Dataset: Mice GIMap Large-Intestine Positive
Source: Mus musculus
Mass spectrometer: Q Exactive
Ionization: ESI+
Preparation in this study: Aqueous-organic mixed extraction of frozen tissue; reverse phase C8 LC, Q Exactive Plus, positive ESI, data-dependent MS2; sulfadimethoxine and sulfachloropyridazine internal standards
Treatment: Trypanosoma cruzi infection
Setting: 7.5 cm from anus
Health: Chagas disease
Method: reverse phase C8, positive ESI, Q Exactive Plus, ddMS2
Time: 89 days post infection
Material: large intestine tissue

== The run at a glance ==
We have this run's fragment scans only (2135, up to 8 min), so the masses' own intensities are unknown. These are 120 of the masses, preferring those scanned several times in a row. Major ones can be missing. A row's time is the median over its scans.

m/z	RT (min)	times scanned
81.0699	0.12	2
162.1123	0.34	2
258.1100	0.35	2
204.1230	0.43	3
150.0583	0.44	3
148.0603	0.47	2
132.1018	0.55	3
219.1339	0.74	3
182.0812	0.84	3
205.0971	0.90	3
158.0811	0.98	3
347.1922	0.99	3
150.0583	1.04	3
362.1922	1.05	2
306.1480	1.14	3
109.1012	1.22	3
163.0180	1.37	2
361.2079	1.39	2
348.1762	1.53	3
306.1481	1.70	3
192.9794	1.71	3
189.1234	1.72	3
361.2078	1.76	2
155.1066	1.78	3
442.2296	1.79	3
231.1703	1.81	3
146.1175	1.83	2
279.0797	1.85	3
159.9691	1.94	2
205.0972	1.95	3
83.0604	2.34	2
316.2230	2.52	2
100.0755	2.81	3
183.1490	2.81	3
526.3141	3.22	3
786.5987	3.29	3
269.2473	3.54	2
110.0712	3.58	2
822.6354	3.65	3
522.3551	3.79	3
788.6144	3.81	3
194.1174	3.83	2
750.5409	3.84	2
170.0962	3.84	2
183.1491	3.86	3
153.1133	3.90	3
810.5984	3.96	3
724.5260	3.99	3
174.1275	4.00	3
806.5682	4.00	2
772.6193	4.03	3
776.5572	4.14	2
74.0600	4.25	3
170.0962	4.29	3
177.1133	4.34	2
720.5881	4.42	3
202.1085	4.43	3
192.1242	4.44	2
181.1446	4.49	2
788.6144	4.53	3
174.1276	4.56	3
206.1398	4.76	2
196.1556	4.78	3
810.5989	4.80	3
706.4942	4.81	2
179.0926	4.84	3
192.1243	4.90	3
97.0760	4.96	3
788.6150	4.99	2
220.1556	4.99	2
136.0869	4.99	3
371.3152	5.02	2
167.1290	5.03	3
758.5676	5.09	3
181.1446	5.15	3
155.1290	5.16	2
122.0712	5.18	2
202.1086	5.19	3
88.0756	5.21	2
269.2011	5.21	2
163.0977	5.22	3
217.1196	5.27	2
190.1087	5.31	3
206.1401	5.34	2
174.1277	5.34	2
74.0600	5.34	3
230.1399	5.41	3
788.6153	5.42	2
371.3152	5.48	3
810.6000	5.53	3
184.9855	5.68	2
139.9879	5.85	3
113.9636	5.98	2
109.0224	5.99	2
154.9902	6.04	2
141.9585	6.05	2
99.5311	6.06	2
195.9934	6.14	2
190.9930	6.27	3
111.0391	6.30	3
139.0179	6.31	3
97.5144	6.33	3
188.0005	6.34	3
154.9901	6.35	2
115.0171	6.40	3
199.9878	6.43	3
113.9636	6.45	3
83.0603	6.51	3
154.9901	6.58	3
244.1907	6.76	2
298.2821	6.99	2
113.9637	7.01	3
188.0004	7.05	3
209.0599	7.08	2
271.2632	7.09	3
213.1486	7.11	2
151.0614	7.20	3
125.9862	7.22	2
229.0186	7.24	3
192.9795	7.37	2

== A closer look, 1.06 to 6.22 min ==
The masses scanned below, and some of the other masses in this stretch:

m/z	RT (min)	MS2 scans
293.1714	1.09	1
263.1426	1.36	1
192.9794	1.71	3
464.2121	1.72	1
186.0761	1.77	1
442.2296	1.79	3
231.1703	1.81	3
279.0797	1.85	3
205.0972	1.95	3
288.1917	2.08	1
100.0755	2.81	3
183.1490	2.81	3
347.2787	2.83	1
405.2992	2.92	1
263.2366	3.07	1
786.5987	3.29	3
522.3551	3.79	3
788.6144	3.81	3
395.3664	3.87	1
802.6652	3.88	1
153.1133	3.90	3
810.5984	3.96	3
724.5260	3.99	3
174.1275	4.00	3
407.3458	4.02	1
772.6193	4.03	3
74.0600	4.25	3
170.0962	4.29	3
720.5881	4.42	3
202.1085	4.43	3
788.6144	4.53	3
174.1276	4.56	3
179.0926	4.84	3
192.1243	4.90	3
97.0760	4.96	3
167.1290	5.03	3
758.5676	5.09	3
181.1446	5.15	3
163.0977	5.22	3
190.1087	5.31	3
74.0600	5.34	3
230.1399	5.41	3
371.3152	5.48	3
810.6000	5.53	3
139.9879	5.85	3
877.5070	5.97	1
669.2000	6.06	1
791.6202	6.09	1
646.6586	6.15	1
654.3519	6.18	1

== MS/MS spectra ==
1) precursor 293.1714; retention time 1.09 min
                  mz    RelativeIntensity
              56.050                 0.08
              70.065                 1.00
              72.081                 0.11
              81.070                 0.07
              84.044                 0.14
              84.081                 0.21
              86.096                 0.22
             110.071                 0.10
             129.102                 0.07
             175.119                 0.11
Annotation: Low-mass fragments fit 129.102 C6H13N2O+, 110.071 C5H8N3+, 86.096 C5H12N+, 84.081 C5H10N+, 84.044 C4H6NO+, 81.070 C6H9+, 72.081 C4H10N+, 70.065 C4H8N+, 56.050 C3H6N+. Possible markers: 86.096 (leucine or isoleucine immonium), 84.081 (lysine or pipecolate immonium), 70.065 (proline immonium). Candidate ion formulas, none certain: C13H21N6O2+, score 0.13. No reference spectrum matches.

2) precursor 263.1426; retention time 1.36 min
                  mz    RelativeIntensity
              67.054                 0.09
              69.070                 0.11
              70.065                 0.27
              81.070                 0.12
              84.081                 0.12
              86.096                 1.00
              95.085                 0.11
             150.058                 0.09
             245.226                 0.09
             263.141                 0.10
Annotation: Best ion formula, uncertain: C11H23N2O3S+. The call may need more than this one scan.
Possible structures for C11H22N2O3S [M+H]+ (probability): Leu-met, CSCCC(NC(=O)C(N)CC(C)C)C(=O)O, p=0.13 | H-Ile-Met-OH, CCC(C)C(N)C(=O)NC(CCSC)C(=O)O, p=0.07 | something else, p=0.80
Fragment ions: 67.054 = C5H7+ | 69.070 = C5H9+ | 70.065 = C4H8N+ | 81.070 = C6H9+ | 84.081 = C5H10N+ | 86.096 = C5H12N+ | 95.085 = C7H11+ | 150.058 = C5H12NO2S+ | 263.141 = precursor

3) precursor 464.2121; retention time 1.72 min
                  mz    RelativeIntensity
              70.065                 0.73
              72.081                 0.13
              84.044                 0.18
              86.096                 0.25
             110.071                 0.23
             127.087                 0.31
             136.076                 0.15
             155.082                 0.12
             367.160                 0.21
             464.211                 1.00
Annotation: Ion C19H31N5NaO7+, likely [M+Na]+ of C19H31N5O7; structure open. A better scan would help confirm this.
Possible structures for C19H31N5O7 [M+Na]+ (probability): CC(NC(=O)C1CCCN1C(=O)C(C)NC(=O)C(N)CO)C(=O)N1CCCC1C(=O)O (in silico), p=0.15 | something else, p=0.85
Fragment ions: 70.065 = C4H8N+ | 72.081 = C4H10N+ | 84.044 = C4H6NO+ | 86.096 = C5H12N+ | 110.071 = C5H8N3+ | 127.087 = C6H11N2O+ | 136.076 = C8H10NO+ | 155.082 = C7H11N2O2+ | 464.211 = precursor

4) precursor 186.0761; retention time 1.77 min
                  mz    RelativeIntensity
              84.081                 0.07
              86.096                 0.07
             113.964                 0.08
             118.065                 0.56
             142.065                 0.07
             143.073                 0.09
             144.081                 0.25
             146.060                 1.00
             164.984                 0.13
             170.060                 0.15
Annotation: Composition C8H12NO4+; not identified further. A better scan would help confirm this. Much of the strong signal is not assigned to this ion.

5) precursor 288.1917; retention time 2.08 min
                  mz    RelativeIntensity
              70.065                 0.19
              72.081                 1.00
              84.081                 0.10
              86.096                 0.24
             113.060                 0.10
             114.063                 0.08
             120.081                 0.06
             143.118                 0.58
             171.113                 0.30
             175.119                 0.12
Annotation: Tentatively Val-Ala-Val, CC(NC(=O)C(N)C(C)C)C(=O)NC(C(=O)O)C(C)C or a related isomer (C13H25N3O4, [M+H]+). Class: Polypeptides.
Fragment ions: 70.065 = C4H8N+ | 72.081 = C4H10N+ | 84.081 = C5H10N+ | 86.096 = C5H12N+ | 113.060 = C6H9O2+ | 120.081 = C8H10N+ | 143.118 = C7H15N2O+ | 171.113 = C8H15N2O2+

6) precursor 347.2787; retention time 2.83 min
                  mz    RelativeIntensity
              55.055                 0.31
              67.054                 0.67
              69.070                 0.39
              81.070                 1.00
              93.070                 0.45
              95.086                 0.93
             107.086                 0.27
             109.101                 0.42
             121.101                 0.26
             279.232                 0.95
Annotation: Low-mass fragments fit 121.101 C9H13+, 109.101 C8H13+, 107.086 C8H11+, 95.086 C7H11+, 93.070 C7H9+, 81.070 C6H9+, 69.070 C5H9+, 67.054 C5H7+, 55.055 C4H7+. Formula: undetermined. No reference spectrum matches.

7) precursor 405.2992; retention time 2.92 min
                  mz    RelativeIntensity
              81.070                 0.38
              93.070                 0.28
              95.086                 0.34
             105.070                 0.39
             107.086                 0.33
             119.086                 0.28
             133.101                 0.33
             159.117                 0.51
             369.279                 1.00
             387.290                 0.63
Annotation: Neutral losses: H2O to 387.290, 2 H2O to 369.279. Low-mass fragments fit 159.117 C12H15+, 133.101 C10H13+, 119.086 C9H11+, 107.086 C8H11+, 105.070 C8H9+, 95.086 C7H11+, 93.070 C7H9+, 81.070 C6H9+. Formula: undetermined. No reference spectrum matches.

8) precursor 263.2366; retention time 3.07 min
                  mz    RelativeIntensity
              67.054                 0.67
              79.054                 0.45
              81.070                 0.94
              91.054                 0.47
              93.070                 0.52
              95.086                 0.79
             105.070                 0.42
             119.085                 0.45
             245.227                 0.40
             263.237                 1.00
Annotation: Neutral formula C18H30O ([M+H]+); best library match 2,4,6-Tri-tert-butylphenol, SMILES CC(C)(C)c1cc(C(C)(C)C)c(O)c(C(C)(C)C)c1.
Fragment ions: 67.054 = C5H7+ | 79.054 = C6H7+ | 81.070 = C6H9+ | 91.054 = C7H7+ | 93.070 = C7H9+ | 95.086 = C7H11+ | 105.070 = C8H9+ | 119.085 = C9H11+ | 245.227 = C18H29+ | 263.237 = precursor

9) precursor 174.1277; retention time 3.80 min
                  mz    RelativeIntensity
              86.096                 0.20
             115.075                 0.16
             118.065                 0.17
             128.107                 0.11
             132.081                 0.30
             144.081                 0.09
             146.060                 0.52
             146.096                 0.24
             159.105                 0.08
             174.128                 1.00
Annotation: Composition C12H16N+; not identified further.
Possible structures (probability): 2,2,4-Trimethyl-1,2-dihydroquinoline, CC1=CC(C)(C)Nc2ccccc21 as [M+H]+, p=0.15 | 2-(1,2,3,4-tetrahydroquinolin-2-yl)propan-2-ol, CC(C)(O)C1CCc2ccccc2N1 as [M+H-H2O]+, p=0.04 | something else, p=0.81
Fragment ions: 86.096 = C5H12N+ | 118.065 = C8H8N+ | 132.081 = C9H10N+ | 144.081 = C10H10N+ | 146.096 = C10H12N+ | 159.105 = C11H13N+• | 174.128 = precursor

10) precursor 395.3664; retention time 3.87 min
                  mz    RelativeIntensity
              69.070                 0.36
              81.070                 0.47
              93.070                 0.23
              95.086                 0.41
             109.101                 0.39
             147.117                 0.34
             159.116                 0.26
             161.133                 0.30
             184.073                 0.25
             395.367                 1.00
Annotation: Low-mass fragments fit 161.133 C12H17+, 159.116 C12H15+, 147.117 C11H15+, 109.101 C8H13+, 95.086 C7H11+, 93.070 C7H9+, 81.070 C6H9+, 69.070 C5H9+. Formula: undetermined. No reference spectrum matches.

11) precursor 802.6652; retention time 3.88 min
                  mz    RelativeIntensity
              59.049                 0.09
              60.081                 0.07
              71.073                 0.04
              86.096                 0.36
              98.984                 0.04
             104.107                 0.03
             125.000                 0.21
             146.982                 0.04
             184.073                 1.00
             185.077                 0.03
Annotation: Low-mass fragments fit 86.096 C5H12N+, 60.081 C3H10N+, 59.049 C3H7O+. Formula: undetermined. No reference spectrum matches.

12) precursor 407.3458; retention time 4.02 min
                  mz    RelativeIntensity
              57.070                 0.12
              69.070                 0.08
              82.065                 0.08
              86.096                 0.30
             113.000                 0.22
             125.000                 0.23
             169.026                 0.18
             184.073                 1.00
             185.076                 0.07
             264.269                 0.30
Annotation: Low-mass fragments fit 86.096 C5H12N+, 82.065 C5H8N+, 69.070 C5H9+, 57.070 C4H9+. Formula: undetermined. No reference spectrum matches.

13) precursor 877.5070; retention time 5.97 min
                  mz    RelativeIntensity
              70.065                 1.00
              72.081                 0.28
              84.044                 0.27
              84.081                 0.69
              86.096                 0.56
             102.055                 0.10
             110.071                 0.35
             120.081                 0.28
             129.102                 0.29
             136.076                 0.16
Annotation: Low-mass fragments fit 136.076 C8H10NO+, 129.102 C6H13N2O+, 120.081 C8H10N+, 110.071 C5H8N3+, 102.055 C4H8NO2+, 86.096 C5H12N+, 84.081 C5H10N+, 84.044 C4H6NO+, 72.081 C4H10N+, 70.065 C4H8N+. Possible markers: 136.076 (tyrosine immonium), 120.081 (phenylalanine immonium), 110.071 (histidine immonium). Formula: undetermined. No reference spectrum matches.

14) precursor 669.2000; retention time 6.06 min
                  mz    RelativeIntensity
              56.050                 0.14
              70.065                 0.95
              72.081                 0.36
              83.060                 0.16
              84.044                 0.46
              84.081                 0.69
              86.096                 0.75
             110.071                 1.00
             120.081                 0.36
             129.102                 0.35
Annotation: Low-mass fragments fit 129.102 C6H13N2O+, 120.081 C8H10N+, 110.071 C5H8N3+, 86.096 C5H12N+, 84.081 C5H10N+, 84.044 C4H6NO+, 83.060 C4H7N2+, 72.081 C4H10N+, 70.065 C4H8N+, 56.050 C3H6N+. Possible markers: 120.081 (phenylalanine immonium), 110.071 (histidine immonium), 86.096 (leucine or isoleucine immonium). Candidate ion formulas, none certain: C26H33N6O15+, score 0.22. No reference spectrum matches.

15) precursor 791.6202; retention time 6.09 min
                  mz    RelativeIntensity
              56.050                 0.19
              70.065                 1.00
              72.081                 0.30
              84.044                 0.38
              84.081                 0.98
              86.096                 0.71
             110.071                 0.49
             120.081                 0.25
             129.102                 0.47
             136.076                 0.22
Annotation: Low-mass fragments fit 136.076 C8H10NO+, 129.102 C6H13N2O+, 120.081 C8H10N+, 110.071 C5H8N3+, 86.096 C5H12N+, 84.081 C5H10N+, 84.044 C4H6NO+, 72.081 C4H10N+, 70.065 C4H8N+, 56.050 C3H6N+. Possible markers: 136.076 (tyrosine immonium), 120.081 (phenylalanine immonium), 110.071 (histidine immonium). Formula: undetermined. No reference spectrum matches.

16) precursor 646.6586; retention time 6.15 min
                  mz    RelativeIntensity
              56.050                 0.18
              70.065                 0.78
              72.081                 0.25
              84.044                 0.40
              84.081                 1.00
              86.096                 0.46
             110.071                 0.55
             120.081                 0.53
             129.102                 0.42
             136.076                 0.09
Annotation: Low-mass fragments fit 136.076 C8H10NO+, 129.102 C6H13N2O+, 120.081 C8H10N+, 110.071 C5H8N3+, 86.096 C5H12N+, 84.081 C5H10N+, 84.044 C4H6NO+, 72.081 C4H10N+, 70.065 C4H8N+, 56.050 C3H6N+. Possible markers: 120.081 (phenylalanine immonium), 110.071 (histidine immonium), 86.096 (leucine or isoleucine immonium). Candidate ion formulas, none certain: C42H84N3O+, score 0.14. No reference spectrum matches.

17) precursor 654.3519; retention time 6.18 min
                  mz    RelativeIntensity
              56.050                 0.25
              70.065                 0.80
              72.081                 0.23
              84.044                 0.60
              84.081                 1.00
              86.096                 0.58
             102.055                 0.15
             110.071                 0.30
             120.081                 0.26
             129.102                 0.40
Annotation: Low-mass fragments fit 129.102 C6H13N2O+, 120.081 C8H10N+, 110.071 C5H8N3+, 102.055 C4H8NO2+, 86.096 C5H12N+, 84.081 C5H10N+, 84.044 C4H6NO+, 72.081 C4H10N+, 70.065 C4H8N+, 56.050 C3H6N+. Possible markers: 120.081 (phenylalanine immonium), 110.071 (histidine immonium), 86.096 (leucine or isoleucine immonium). Formula: undetermined. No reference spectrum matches.

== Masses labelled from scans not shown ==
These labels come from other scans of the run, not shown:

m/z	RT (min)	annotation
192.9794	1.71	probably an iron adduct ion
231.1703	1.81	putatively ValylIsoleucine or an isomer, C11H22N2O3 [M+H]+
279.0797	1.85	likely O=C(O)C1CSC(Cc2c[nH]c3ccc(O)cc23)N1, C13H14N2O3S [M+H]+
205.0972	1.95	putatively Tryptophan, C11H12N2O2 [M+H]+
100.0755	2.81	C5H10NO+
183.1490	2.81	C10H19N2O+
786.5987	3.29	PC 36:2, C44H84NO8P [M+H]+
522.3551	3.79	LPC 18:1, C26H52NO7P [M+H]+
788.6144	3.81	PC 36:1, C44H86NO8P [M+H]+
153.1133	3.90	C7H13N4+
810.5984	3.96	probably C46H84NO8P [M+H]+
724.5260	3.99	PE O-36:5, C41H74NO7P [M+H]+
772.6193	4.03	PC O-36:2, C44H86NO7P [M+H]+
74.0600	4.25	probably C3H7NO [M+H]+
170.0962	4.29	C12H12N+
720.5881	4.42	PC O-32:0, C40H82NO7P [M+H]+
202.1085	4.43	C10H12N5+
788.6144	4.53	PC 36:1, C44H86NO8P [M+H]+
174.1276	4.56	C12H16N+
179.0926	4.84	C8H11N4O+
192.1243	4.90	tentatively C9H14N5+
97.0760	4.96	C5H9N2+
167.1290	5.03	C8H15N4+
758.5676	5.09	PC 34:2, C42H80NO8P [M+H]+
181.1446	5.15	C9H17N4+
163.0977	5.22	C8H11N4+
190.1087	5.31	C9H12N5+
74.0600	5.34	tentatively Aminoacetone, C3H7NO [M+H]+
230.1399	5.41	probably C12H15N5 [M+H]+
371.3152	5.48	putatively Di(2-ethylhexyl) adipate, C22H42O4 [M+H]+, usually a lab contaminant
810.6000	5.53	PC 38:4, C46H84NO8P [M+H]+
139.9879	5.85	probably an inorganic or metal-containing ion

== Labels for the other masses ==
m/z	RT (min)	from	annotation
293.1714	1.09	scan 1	unassigned
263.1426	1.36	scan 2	tentatively C11H23N2O3S+
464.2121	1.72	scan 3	probably C19H31N5O7 [M+Na]+
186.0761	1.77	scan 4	probably C8H12NO4+ (the spectrum may be mixed)
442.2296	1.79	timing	probably [M+H]+ of the molecule that gives 464.2121 (C19H31N5O7)
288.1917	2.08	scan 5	tentatively Val-Ala-Val or an isomer, C13H25N3O4 [M+H]+
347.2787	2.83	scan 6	unassigned
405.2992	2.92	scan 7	unassigned
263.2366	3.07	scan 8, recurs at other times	putatively 2,4,6-Tri-tert-butylphenol, C18H30O [M+H]+, usually a lab contaminant (perhaps background, or a peak's tail)
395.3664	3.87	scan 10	unassigned
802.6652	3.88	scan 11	unassigned
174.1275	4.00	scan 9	C12H16N+
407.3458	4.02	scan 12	unassigned
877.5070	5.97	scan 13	unassigned
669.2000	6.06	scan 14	unassigned
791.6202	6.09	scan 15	unassigned
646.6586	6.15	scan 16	unassigned
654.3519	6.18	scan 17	unassigned

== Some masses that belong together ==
- At 1.72 min, 2 masses probably come from one molecule, C19H31N5O7: 464.2121 [M+Na]+ and 442.2296 [M+H]+.